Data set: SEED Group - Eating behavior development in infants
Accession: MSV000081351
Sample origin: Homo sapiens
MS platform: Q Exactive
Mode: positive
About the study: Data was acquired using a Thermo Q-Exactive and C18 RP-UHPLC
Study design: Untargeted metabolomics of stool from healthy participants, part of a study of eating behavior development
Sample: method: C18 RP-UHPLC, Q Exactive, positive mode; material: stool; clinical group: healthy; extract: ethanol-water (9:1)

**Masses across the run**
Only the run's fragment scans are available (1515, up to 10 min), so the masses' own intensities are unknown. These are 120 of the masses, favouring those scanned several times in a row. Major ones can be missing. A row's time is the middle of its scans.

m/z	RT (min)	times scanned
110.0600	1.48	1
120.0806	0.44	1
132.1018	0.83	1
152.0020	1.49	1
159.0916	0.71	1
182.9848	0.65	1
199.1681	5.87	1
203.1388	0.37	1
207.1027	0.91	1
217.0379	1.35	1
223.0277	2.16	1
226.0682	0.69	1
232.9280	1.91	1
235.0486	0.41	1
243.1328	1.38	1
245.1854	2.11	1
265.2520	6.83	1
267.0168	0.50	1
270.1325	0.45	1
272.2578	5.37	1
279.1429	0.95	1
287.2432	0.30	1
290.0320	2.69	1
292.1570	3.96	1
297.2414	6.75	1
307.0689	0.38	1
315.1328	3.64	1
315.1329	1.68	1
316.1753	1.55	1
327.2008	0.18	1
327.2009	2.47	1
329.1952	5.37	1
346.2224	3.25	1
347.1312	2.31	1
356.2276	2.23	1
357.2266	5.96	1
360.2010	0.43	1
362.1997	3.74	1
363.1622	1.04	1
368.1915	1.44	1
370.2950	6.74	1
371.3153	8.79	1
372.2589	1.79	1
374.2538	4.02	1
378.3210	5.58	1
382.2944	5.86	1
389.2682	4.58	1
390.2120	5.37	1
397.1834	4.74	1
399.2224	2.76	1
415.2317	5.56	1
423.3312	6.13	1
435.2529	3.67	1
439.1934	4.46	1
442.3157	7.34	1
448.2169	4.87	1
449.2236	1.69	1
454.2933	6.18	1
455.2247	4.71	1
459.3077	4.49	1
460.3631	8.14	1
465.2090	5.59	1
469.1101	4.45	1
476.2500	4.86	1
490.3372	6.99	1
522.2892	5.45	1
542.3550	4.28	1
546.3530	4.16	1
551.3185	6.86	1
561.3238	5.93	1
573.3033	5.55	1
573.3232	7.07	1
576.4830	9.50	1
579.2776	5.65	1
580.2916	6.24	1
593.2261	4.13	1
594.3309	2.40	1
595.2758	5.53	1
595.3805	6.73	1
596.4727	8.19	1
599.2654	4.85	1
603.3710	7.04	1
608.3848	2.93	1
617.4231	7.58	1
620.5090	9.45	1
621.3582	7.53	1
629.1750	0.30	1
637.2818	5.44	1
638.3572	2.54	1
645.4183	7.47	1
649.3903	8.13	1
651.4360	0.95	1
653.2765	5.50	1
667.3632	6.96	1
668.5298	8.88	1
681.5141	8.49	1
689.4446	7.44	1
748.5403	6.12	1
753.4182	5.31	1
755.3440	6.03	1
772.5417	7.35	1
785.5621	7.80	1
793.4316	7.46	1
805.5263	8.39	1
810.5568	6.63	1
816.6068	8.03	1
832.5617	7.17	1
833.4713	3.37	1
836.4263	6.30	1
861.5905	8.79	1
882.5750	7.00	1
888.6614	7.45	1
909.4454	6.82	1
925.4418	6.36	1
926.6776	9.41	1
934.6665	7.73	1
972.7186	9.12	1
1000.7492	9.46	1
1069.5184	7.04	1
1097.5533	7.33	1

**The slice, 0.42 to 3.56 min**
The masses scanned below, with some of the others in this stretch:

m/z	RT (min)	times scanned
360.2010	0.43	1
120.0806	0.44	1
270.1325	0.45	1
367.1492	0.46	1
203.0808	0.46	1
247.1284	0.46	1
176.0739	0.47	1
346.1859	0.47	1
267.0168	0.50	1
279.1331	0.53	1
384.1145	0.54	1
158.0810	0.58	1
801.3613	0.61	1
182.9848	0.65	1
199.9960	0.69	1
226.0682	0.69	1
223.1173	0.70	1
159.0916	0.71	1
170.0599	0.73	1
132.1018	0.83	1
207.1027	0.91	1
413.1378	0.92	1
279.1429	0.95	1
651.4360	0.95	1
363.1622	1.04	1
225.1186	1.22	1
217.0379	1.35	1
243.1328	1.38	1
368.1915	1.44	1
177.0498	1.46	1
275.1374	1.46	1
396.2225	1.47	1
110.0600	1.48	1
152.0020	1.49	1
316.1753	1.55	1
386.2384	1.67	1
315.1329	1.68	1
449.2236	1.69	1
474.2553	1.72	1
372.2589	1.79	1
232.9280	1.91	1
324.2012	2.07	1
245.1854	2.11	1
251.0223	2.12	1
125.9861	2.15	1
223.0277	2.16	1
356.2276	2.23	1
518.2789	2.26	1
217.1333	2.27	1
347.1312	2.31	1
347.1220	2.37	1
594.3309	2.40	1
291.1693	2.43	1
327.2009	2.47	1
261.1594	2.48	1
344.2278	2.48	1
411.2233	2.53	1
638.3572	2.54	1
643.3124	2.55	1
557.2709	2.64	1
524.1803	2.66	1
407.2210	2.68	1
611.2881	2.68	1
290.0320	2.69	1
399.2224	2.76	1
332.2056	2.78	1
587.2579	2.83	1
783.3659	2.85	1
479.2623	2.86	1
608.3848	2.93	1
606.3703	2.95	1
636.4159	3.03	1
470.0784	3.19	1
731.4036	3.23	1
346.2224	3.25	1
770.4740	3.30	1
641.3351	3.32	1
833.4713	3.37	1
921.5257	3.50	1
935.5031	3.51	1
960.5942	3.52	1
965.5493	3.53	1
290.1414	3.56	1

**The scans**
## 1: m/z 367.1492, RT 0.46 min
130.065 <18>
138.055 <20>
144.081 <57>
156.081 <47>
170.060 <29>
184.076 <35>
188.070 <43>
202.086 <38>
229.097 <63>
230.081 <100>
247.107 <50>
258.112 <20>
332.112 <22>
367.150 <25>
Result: Precursor loses H2O + NH3 to 332.112. Tentative formulas, best first: C17H23N2O7+ 0.91. Top candidate: [M+H]+ of C17H22N2O7. Assuming C17H23N2O7+: fragments: 332.112 C17H18NO6+, 258.112 C15H16NO3+, 247.107 C13H15N2O3+, 230.081 C13H12NO3+, 229.097 C13H13N2O2+, 202.086 C12H12NO2+, 188.070 C11H10NO2+, 184.076 C12H10NO+, 170.060 C11H8NO+, 156.081 C11H10N+, 144.081 C10H10N+, 138.055 C7H8NO2+, 130.065 C9H8N+.

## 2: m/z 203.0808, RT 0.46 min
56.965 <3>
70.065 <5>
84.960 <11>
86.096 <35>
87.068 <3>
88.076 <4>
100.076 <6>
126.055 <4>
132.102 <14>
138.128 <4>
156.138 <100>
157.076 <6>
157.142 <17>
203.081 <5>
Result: Low-mass fragments fit 157.076 C10H9N2+, 100.076 C5H10NO+, 70.065 C4H8N+.

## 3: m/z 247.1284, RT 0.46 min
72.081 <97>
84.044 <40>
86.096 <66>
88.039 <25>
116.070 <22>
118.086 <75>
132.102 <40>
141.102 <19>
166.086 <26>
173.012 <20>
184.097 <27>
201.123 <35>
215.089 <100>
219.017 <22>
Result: Likely formula C10H18N2O5 ([M+H]+, ion C10H19N2O5+). Confidence 0.94.
Chance of each structure for C10H18N2O5 [M+H]+:
  gamma-glutamylvaline, CC(C)C(NC(=O)CCC(N)C(=O)O)C(=O)O 34%
  2-amino-5-[[(1S)-1-carboxybutyl]amino]-5-oxopentanoic acid, CCCC(NC(=O)CCC(N)C(=O)O)C(=O)O 10%
  H-glu-val-oh, CC(C)C(NC(=O)C(N)CCC(=O)O)C(=O)O 3%
  other 53%
Peak formulas, by exact mass:
  m/z 201.123 C9H17N2O3+
  m/z 184.097 C9H14NO3+
  m/z 166.086 C9H12NO2+
  m/z 141.102 C7H13N2O+
  m/z 132.102 C6H14NO2+
  m/z 118.086 C5H12NO2+
  m/z 116.070 C5H10NO2+
  m/z 88.039 C3H6NO2+
  m/z 86.096 C5H12N+
  m/z 84.044 C4H6NO+
  m/z 72.081 C4H10N+

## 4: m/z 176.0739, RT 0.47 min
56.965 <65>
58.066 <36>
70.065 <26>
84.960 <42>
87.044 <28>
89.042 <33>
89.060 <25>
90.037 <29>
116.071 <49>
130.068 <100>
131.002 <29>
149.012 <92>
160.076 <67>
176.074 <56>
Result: Likely formula C7H13NO2S ([M+H]+, ion C7H14NO2S+). Confidence 0.81.
Chance of each structure for C7H13NO2S [M+H]+:
  2,5,5-trimethylthiazolidine-4-carboxylic acid, CC1NC(C(=O)O)C(C)(C)S1 14%
  2-propyl-1,3-thiazolidine-4-carboxylic acid, CCCC1NC(C(=O)O)CS1 4%
  other 82%
Peak formulas, by exact mass:
  m/z 176.074 C7H14NO2S+ precursor
  m/z 130.068 C6H12NS+
  m/z 116.071 C5H10NO2+
  m/z 90.037 C3H8NS+
  m/z 89.042 C4H9S+
  m/z 87.044 C4H7O2+
  m/z 70.065 C4H8N+
  m/z 58.066 C3H8N+

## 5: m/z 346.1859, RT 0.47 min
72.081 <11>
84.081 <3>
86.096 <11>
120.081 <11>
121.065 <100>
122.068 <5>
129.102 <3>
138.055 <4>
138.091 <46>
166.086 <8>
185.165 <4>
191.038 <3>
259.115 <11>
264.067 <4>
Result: Low-mass fragments fit 138.091 C8H12NO+, 121.065 C8H9O+, 120.081 C8H10N+, 86.096 C5H12N+, 72.081 C4H10N+.

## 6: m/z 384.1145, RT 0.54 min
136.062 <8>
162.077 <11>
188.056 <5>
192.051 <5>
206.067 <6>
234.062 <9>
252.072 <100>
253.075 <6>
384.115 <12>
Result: Putatively S-N6-succinyladenosine (C14H17N5O8, [M+H]+): O=C(O)CC(Nc1ncnc2c1ncn2C1OC(CO)C(O)C1O)C(=O)O.
Peak formulas, by exact mass:
  m/z 384.115 C14H18N5O8+ precursor
  m/z 252.072 C9H10N5O4+ (piece *n1cnc2c(NC(CC(=O)O)C(=O)O)ncnc21)
  m/z 234.062 C9H8N5O3+
  m/z 206.067 C8H8N5O2+
  m/z 192.051 C7H6N5O2+
  m/z 188.056 C8H6N5O+
  m/z 162.077 C7H8N5+
  m/z 136.062 C5H6N5+ protonated adenine

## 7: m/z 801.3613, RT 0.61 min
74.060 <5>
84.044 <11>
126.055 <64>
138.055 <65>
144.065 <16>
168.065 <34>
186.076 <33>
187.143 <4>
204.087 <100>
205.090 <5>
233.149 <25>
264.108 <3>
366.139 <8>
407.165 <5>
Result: Ion formula C32H57N4O19+; adduct and structure open. Confidence 0.95.
Peak formulas, by exact mass:
  m/z 366.139 C14H24NO10+
  m/z 233.149 C10H21N2O4+
  m/z 204.087 C8H14NO5+
  m/z 186.076 C8H12NO4+
  m/z 168.065 C8H10NO3+
  m/z 144.065 C6H10NO3+
  m/z 138.055 C7H8NO2+
  m/z 126.055 C6H8NO2+
  m/z 84.044 C4H6NO+
  m/z 74.060 C3H8NO+

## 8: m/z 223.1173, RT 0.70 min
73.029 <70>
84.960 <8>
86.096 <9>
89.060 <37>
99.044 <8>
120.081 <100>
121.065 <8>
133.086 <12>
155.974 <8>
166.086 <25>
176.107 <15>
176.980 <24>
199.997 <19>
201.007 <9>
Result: Low-mass fragments fit 120.081 C8H10N+, 89.060 C4H9O2+, 86.096 C5H12N+, 73.029 C3H5O2+. Commonly read as 120.081 (phenylalanine immonium), 89.060 (polyethylene glycol unit), though other structures fit.

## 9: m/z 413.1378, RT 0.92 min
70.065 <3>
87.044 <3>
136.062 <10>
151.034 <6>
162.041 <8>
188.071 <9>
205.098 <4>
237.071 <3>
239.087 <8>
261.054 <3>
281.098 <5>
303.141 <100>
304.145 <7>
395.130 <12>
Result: Low-mass fragments fit 162.041 C6H4N5O+, 136.062 C5H6N5+.

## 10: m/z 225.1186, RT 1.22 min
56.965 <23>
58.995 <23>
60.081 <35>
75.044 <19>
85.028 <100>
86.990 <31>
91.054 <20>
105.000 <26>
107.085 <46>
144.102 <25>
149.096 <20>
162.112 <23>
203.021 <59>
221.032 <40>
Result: Low-mass fragments fit 162.112 C7H16NO3+, 149.096 C10H13O+, 60.081 C3H10N+.

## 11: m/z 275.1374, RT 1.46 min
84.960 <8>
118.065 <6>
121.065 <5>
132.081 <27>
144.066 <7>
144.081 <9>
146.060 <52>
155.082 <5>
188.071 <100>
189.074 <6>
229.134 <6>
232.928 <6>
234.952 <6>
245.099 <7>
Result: [M+H]+ of C15H18N2O3. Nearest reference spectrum C4:0 N-Acyl Tryptophan, CCCC(=O)NC(Cc1c[nH]c2ccccc12)C(=O)O; the fit is partial, so an isomer is as likely.
Peak formulas, by exact mass:
  m/z 229.134 C14H17N2O+
  m/z 188.071 C11H10NO2+
  m/z 155.082 C7H11N2O2+
  m/z 146.060 C9H8NO+
  m/z 144.081 C10H10N+
  m/z 144.066 C6H10NO3+
  m/z 132.081 C9H10N+
  m/z 121.065 C8H9O+
  m/z 118.065 C8H8N+

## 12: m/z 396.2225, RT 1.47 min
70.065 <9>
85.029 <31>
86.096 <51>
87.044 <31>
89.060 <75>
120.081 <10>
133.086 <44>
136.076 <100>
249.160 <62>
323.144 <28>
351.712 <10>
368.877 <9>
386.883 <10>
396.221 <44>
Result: Low-mass fragments fit 136.076 C8H10NO+, 120.081 C8H10N+, 89.060 C4H9O2+, 87.044 C4H7O2+, 86.096 C5H12N+, 85.029 C4H5O2+, 70.065 C4H8N+. Commonly read as 136.076 (tyrosine immonium), 89.060 (polyethylene glycol unit), 86.096 (leucine or isoleucine immonium), though other structures fit.

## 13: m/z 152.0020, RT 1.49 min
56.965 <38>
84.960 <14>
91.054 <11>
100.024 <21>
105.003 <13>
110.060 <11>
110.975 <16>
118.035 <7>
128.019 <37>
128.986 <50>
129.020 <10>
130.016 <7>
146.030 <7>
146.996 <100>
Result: Likely metal adduct ion. Confidence 0.70.

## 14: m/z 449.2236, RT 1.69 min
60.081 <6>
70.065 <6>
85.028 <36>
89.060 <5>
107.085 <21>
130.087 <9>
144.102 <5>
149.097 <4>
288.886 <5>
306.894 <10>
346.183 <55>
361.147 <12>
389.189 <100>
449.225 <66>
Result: Low-mass fragments fit 130.087 C6H12NO2+, 107.085 C8H11+, 89.060 C4H9O2+, 85.028 C4H5O2+, 70.065 C4H8N+, 60.081 C3H10N+. Commonly read as 85.028 (the acylcarnitine marker), though other structures fit.

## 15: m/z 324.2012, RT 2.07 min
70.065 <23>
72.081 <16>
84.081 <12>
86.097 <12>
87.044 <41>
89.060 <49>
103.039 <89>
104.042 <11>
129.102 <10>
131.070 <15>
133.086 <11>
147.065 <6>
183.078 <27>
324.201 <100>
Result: Ion formula C14H30NO7+; adduct and structure open. This ion alone may not settle the call. Confidence 0.93.
Peak formulas, by exact mass:
  m/z 324.201 C14H30NO7+ precursor
  m/z 147.065 C6H11O4+
  m/z 131.070 C6H11O3+
  m/z 103.039 C4H7O3+
  m/z 89.060 C4H9O2+
  m/z 87.044 C4H7O2+
  m/z 86.097 C5H12N+
  m/z 84.081 C5H10N+
  m/z 72.081 C4H10N+
  m/z 70.065 C4H8N+

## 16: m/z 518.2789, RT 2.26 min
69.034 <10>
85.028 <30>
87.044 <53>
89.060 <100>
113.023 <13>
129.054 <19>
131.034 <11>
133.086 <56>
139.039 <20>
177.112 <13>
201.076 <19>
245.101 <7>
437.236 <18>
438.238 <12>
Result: Likely formula C21H40O13 ([M+NH4]+, ion C21H44NO13+). Confidence 0.96.
Peak formulas, by exact mass:
  m/z 245.101 C11H17O6+
  m/z 201.076 C9H13O5+
  m/z 177.112 C8H17O4+
  m/z 139.039 C7H7O3+
  m/z 131.034 C5H7O4+
  m/z 129.054 C6H9O3+
  m/z 113.023 C5H5O3+
  m/z 89.060 C4H9O2+
  m/z 87.044 C4H7O2+
  m/z 85.028 C4H5O2+
  m/z 69.034 C4H5O+

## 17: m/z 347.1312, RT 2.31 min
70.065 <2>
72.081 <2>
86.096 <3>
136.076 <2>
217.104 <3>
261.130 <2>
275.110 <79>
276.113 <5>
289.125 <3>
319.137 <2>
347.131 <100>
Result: Likely formula C13H24O9 ([M+Na]+, ion C13H24NaO9+). Confidence 0.96. Likely class: Carboxylic acids and derivatives.
Chance of each structure for C13H24O9 [M+Na]+:
  CC(OCCOCCOCCOCCOCC(=O)O)C(=O)O (in silico) 6%
  COC(=O)COCCOCCOCCOCCOCC(=O)O 4%
  other 90%
Peak formulas, by exact mass:
  m/z 347.131 C13H24NaO9+ precursor
  m/z 275.110 C10H20NaO7+

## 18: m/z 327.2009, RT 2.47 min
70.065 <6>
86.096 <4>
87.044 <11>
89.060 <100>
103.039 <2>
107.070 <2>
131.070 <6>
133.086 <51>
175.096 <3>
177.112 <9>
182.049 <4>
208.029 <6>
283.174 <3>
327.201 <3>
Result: Ion formula C14H31O8+; adduct and structure open. Confidence 1.00.
Peak formulas, by exact mass:
  m/z 327.201 C14H31O8+ precursor
  m/z 177.112 C8H17O4+
  m/z 131.070 C6H11O3+
  m/z 89.060 C4H9O2+
  m/z 87.044 C4H7O2+

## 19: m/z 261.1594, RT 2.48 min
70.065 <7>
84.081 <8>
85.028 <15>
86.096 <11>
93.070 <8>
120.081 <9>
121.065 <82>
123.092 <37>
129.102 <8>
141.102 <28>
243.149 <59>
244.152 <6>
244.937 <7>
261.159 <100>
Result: Ion formula C15H21N2O2+; adduct and structure open. Confidence 0.99.
Peak formulas, by exact mass:
  m/z 261.159 C15H21N2O2+ precursor
  m/z 243.149 C15H19N2O+
  m/z 141.102 C7H13N2O+
  m/z 129.102 C6H13N2O+
  m/z 123.092 C7H11N2+
  m/z 121.065 C8H9O+
  m/z 120.081 C8H10N+
  m/z 93.070 C7H9+
  m/z 86.096 C5H12N+
  m/z 85.028 C4H5O2+
  m/z 84.081 C5H10N+
  m/z 70.065 C4H8N+

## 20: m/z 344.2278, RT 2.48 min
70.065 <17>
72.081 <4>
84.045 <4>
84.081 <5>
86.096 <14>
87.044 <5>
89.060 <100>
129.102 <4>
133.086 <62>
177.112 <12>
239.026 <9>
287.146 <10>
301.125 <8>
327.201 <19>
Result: Best structure, with high confidence: heptaethylene glycol, OCCOCCOCCOCCOCCOCCOCCO (C14H30O8, [M+NH4]+). Confidence 0.92.
Chance of each structure for C14H30O8 [M+NH4]+:
  heptaethylene glycol, OCCOCCOCCOCCOCCOCCOCCO 92%
  other 8%
Peak formulas, by exact mass:
  m/z 327.201 C14H31O8+
  m/z 177.112 C8H17O4+ (piece *CCOCCOCCOCCO)
  m/z 89.060 C4H9O2+ (piece *CCOCCO)
  m/z 87.044 C4H7O2+

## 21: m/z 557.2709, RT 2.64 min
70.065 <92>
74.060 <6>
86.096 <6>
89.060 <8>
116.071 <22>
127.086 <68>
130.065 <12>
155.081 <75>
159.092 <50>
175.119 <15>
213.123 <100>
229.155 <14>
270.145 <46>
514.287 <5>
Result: Likely formula C27H36N6O7 ([M+H]+, ion C27H37N6O7+). Confidence 0.98. Likely class: Polypeptides.
Chance of each structure for C27H36N6O7 [M+H]+:
  CC(O)C(NC(=O)C(N)Cc1c[nH]c2ccccc12)C(=O)NCC(=O)N1CCCC1C(=O)N1CCCC1C(=O)O (in silico) 22%
  other 78%
Peak formulas, by exact mass:
  m/z 270.145 C12H20N3O4+
  m/z 229.155 C11H21N2O3+
  m/z 213.123 C10H17N2O3+
  m/z 175.119 C6H15N4O2+
  m/z 159.092 C10H11N2+
  m/z 155.081 C7H11N2O2+
  m/z 130.065 C9H8N+
  m/z 127.086 C6H11N2O+
  m/z 116.071 C5H10NO2+
  m/z 86.096 C5H12N+
  m/z 74.060 C3H8NO+
  m/z 70.065 C4H8N+

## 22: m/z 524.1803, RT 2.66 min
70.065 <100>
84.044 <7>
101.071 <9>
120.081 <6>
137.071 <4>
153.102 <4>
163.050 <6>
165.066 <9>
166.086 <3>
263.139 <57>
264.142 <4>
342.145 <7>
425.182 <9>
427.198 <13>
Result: Likely formula C22H26N4O8S ([M+NH4]+, ion C22H30N5O8S+). Confidence 0.90. Likely class: Carboxylic acids and derivatives.
Peak formulas, by exact mass:
  m/z 427.198 C22H27N4O5+
  m/z 425.182 C22H25N4O5+
  m/z 263.139 C14H19N2O3+
  m/z 165.066 C8H9N2O2+
  m/z 163.050 C8H7N2O2+
  m/z 137.071 C7H9N2O+
  m/z 120.081 C8H10N+
  m/z 101.071 C4H9N2O+
  m/z 84.044 C4H6NO+
  m/z 70.065 C4H8N+

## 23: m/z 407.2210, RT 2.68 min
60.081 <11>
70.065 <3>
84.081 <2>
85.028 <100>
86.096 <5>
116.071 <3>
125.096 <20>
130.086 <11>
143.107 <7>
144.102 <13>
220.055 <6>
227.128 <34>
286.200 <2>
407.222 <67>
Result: Likely formula C18H34N2O6S ([M+H]+, ion C18H35N2O6S+). Confidence 0.91.
Chance of each structure for C18H34N2O6S [M+H]+:
  CCCCCC(CC(=O)OC(CC(=O)[O-])C[N+](C)(C)C)SCC(N)C(=O)O (in silico) 19%
  other 81%
Peak formulas, by exact mass:
  m/z 407.222 C18H35N2O6S+ precursor
  m/z 227.128 C12H19O4+
  m/z 144.102 C7H14NO2+
  m/z 143.107 C8H15O2+
  m/z 130.086 C6H12NO2+
  m/z 125.096 C8H13O+
  m/z 86.096 C5H12N+
  m/z 85.028 C4H5O2+
  m/z 60.081 C3H10N+

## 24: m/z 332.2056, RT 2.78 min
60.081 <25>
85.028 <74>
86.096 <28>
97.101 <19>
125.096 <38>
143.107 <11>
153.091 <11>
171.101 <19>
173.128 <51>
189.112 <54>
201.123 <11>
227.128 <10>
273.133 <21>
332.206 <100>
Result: CAR 9:1;O2, C16H29NO6, [M+H]+; acylcarnitine by its class-specific fragments. Only the carbons, unsaturation and extra oxygens of the chain are known.
Peak formulas, by exact mass:
  m/z 332.206 C16H30NO6+ precursor
  m/z 273.133 C13H21O6+
  m/z 227.128 C12H19O4+
  m/z 189.112 C9H17O4+
  m/z 171.101 C9H15O3+
  m/z 153.091 C9H13O2+
  m/z 143.107 C8H15O2+
  m/z 125.096 C8H13O+
  m/z 97.101 C7H13+
  m/z 86.096 C5H12N+
  m/z 85.028 C4H5O2+
  m/z 60.081 C3H10N+

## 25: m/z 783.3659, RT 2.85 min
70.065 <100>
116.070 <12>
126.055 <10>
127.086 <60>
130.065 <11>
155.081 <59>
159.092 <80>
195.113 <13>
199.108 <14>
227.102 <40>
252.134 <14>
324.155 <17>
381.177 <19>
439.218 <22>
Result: Likely formula C37H50N8O11 ([M+H]+, ion C37H51N8O11+). Confidence 0.97.
Peak formulas, by exact mass:
  m/z 324.155 C15H22N3O5+
  m/z 252.134 C12H18N3O3+
  m/z 227.102 C10H15N2O4+
  m/z 199.108 C9H15N2O3+
  m/z 195.113 C10H15N2O2+
  m/z 159.092 C10H11N2+
  m/z 155.081 C7H11N2O2+
  m/z 130.065 C9H8N+
  m/z 127.086 C6H11N2O+
  m/z 126.055 C6H8NO2+
  m/z 116.070 C5H10NO2+
  m/z 70.065 C4H8N+

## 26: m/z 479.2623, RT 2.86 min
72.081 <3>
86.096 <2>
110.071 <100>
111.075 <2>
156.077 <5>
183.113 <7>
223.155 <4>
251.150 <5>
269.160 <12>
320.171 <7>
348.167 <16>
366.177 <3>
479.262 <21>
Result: Ion formula C22H35N6O6+; adduct and structure open. Confidence 0.94.
Peak formulas, by exact mass:
  m/z 479.262 C22H35N6O6+ precursor
  m/z 348.167 C16H22N5O4+
  m/z 320.171 C15H22N5O3+
  m/z 269.160 C12H21N4O3+
  m/z 183.113 C9H15N2O2+
  m/z 156.077 C6H10N3O2+
  m/z 110.071 C5H8N3+

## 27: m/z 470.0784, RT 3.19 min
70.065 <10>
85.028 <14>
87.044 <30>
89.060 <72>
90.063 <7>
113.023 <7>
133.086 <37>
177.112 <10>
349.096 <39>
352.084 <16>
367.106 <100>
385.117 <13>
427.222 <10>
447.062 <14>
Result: Low-mass fragments fit 113.023 C5H5O3+, 89.060 C4H9O2+, 87.044 C4H7O2+, 85.028 C4H5O2+, 70.065 C4H8N+. Commonly read as 89.060 (polyethylene glycol unit), though other structures fit.

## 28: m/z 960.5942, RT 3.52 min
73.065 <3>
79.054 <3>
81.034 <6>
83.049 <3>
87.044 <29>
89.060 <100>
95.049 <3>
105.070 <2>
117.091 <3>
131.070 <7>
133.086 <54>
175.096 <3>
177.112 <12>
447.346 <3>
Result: [M+NH4]+ of C42H86O22, probably OCCOCCOCCOCCOCCOCCOCCOCCOCCOCCOCCOCCOCCOCCOCCOCCOCCOCCOCCOCCOCCO. A better scan would help confirm this. Confidence 0.70.
Chance of each structure for C42H86O22 [M+NH4]+:
  OCCOCCOCCOCCOCCOCCOCCOCCOCCOCCOCCOCCOCCOCCOCCOCCOCCOCCOCCOCCOCCO 70%
  other 30%
Peak formulas, by exact mass:
  m/z 177.112 C8H17O4+ (piece *CCOCCOCCOCCO)
  m/z 131.070 C6H11O3+
  m/z 89.060 C4H9O2+ (piece *CCOCCO)
  m/z 87.044 C4H7O2+
  m/z 81.034 C5H5O+

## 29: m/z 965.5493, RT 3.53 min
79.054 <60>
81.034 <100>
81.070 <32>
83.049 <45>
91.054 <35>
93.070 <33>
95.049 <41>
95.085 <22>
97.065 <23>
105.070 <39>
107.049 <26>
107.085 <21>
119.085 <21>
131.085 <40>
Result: Elutes with scan 28, and the two masses fit one molecule, C42H86O22, as [M+NH4]+ there and [M+Na]+ here. Without that clue: Likely formula C22H42O11 ([2M+H]+, ion C44H85O22+). This ion alone may not settle the call. Confidence 0.77.
Peak formulas, by exact mass:
  m/z 131.085 C10H11+
  m/z 119.085 C9H11+
  m/z 107.085 C8H11+
  m/z 107.049 C7H7O+
  m/z 105.070 C8H9+
  m/z 97.065 C6H9O+
  m/z 95.085 C7H11+
  m/z 95.049 C6H7O+
  m/z 93.070 C7H9+
  m/z 91.054 C7H7+
  m/z 83.049 C5H7O+
  m/z 81.070 C6H9+
  m/z 81.034 C5H5O+
  m/z 79.054 C6H7+

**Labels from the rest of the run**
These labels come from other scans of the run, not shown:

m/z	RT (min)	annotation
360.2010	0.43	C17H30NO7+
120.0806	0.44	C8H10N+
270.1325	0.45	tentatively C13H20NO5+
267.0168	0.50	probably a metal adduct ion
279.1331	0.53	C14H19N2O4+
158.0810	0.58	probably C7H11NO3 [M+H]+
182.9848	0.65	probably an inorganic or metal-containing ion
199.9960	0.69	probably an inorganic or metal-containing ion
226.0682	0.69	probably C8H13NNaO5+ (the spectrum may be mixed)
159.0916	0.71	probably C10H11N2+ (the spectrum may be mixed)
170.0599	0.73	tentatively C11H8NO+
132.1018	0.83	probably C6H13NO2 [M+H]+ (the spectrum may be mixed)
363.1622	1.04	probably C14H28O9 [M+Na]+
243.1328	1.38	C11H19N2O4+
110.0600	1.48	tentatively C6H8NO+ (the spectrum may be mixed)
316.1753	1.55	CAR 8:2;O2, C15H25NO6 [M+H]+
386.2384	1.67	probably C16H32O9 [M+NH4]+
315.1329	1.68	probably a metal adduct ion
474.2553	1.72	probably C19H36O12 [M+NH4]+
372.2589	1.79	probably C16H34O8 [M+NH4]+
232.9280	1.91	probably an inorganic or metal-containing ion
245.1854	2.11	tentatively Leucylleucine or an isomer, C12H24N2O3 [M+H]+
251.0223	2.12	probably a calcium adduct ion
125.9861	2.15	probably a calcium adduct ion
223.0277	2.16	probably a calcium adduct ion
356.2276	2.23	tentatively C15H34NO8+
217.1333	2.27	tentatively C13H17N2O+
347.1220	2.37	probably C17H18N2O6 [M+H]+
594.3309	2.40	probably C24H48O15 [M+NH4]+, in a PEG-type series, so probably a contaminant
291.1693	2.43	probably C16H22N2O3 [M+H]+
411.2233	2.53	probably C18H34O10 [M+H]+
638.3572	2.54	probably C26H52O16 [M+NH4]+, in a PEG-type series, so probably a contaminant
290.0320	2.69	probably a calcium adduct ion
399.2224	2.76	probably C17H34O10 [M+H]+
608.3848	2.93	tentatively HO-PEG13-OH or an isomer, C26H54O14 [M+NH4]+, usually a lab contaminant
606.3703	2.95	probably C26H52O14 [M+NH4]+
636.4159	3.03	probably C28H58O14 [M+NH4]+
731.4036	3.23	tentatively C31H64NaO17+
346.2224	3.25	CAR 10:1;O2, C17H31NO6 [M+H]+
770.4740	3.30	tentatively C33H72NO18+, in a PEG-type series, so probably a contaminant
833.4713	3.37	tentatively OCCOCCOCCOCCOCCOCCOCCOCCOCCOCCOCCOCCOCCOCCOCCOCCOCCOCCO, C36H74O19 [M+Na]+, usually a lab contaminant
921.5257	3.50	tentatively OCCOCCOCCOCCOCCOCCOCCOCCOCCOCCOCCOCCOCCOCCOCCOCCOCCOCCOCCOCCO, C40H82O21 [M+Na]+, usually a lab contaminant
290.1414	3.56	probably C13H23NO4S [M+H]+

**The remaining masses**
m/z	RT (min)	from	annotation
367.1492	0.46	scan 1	unassigned
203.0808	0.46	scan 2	unassigned
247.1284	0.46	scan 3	probably C10H18N2O5 [M+H]+
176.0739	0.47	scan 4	probably C7H13NO2S [M+H]+
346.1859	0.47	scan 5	unassigned
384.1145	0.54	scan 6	putatively S-N6-succinyladenosine, C14H17N5O8 [M+H]+
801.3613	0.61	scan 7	C32H57N4O19+
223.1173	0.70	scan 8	unassigned
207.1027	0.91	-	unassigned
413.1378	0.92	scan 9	unassigned
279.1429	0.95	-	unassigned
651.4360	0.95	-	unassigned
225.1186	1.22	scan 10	unassigned
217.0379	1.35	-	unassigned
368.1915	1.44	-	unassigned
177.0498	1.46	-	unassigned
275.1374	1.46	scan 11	tentatively C4:0 N-Acyl Tryptophan or an isomer, C15H18N2O3 [M+H]+
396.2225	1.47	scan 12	unassigned
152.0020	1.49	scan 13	probably a metal adduct ion
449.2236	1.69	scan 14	unassigned
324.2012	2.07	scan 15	probably C14H30NO7+
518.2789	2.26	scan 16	probably C21H40O13 [M+NH4]+
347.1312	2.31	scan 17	probably C13H24O9 [M+Na]+
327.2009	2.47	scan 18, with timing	probably [M+H]+ of the molecule that gives 344.2278 (heptaethylene glycol), usually a lab contaminant
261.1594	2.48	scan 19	C15H21N2O2+
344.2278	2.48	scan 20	heptaethylene glycol, C14H30O8 [M+NH4]+, usually a lab contaminant
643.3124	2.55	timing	probably [M+Na]+ of the molecule that gives 638.3572 (C26H52O16), in a PEG-type series, so probably a contaminant
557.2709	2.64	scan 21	probably C27H36N6O7 [M+H]+
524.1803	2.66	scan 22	probably C22H26N4O8S [M+NH4]+
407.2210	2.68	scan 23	probably C18H34N2O6S [M+H]+
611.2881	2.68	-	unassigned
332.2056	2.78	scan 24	CAR 9:1;O2, C16H29NO6 [M+H]+
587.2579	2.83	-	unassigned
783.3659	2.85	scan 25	probably C37H50N8O11 [M+H]+
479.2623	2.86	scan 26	C22H35N6O6+
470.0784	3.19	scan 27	unassigned
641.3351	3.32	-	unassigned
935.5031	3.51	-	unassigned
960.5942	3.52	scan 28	likely OCCOCCOCCOCCOCCOCCOCCOCCOCCOCCOCCOCCOCCOCCOCCOCCOCCOCCOCCOCCOCCO, C42H86O22 [M+NH4]+, usually a lab contaminant
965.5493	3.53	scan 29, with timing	probably C22H42O11 [2M+H]+, though it may just be [M+Na]+ of the molecule that gives 960.5942 (C42H86O22), usually a lab contaminant

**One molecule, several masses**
- At 2.48 min, 2 masses probably come from one molecule, heptaethylene glycol (C14H30O8), usually a lab contaminant: 344.2278 [M+NH4]+ and 327.2009 [M+H]+.
- At 2.54 min, 2 masses probably come from one molecule, C26H52O16, in a PEG-type series, so probably a contaminant: 638.3572 [M+NH4]+ and 643.3124 [M+Na]+.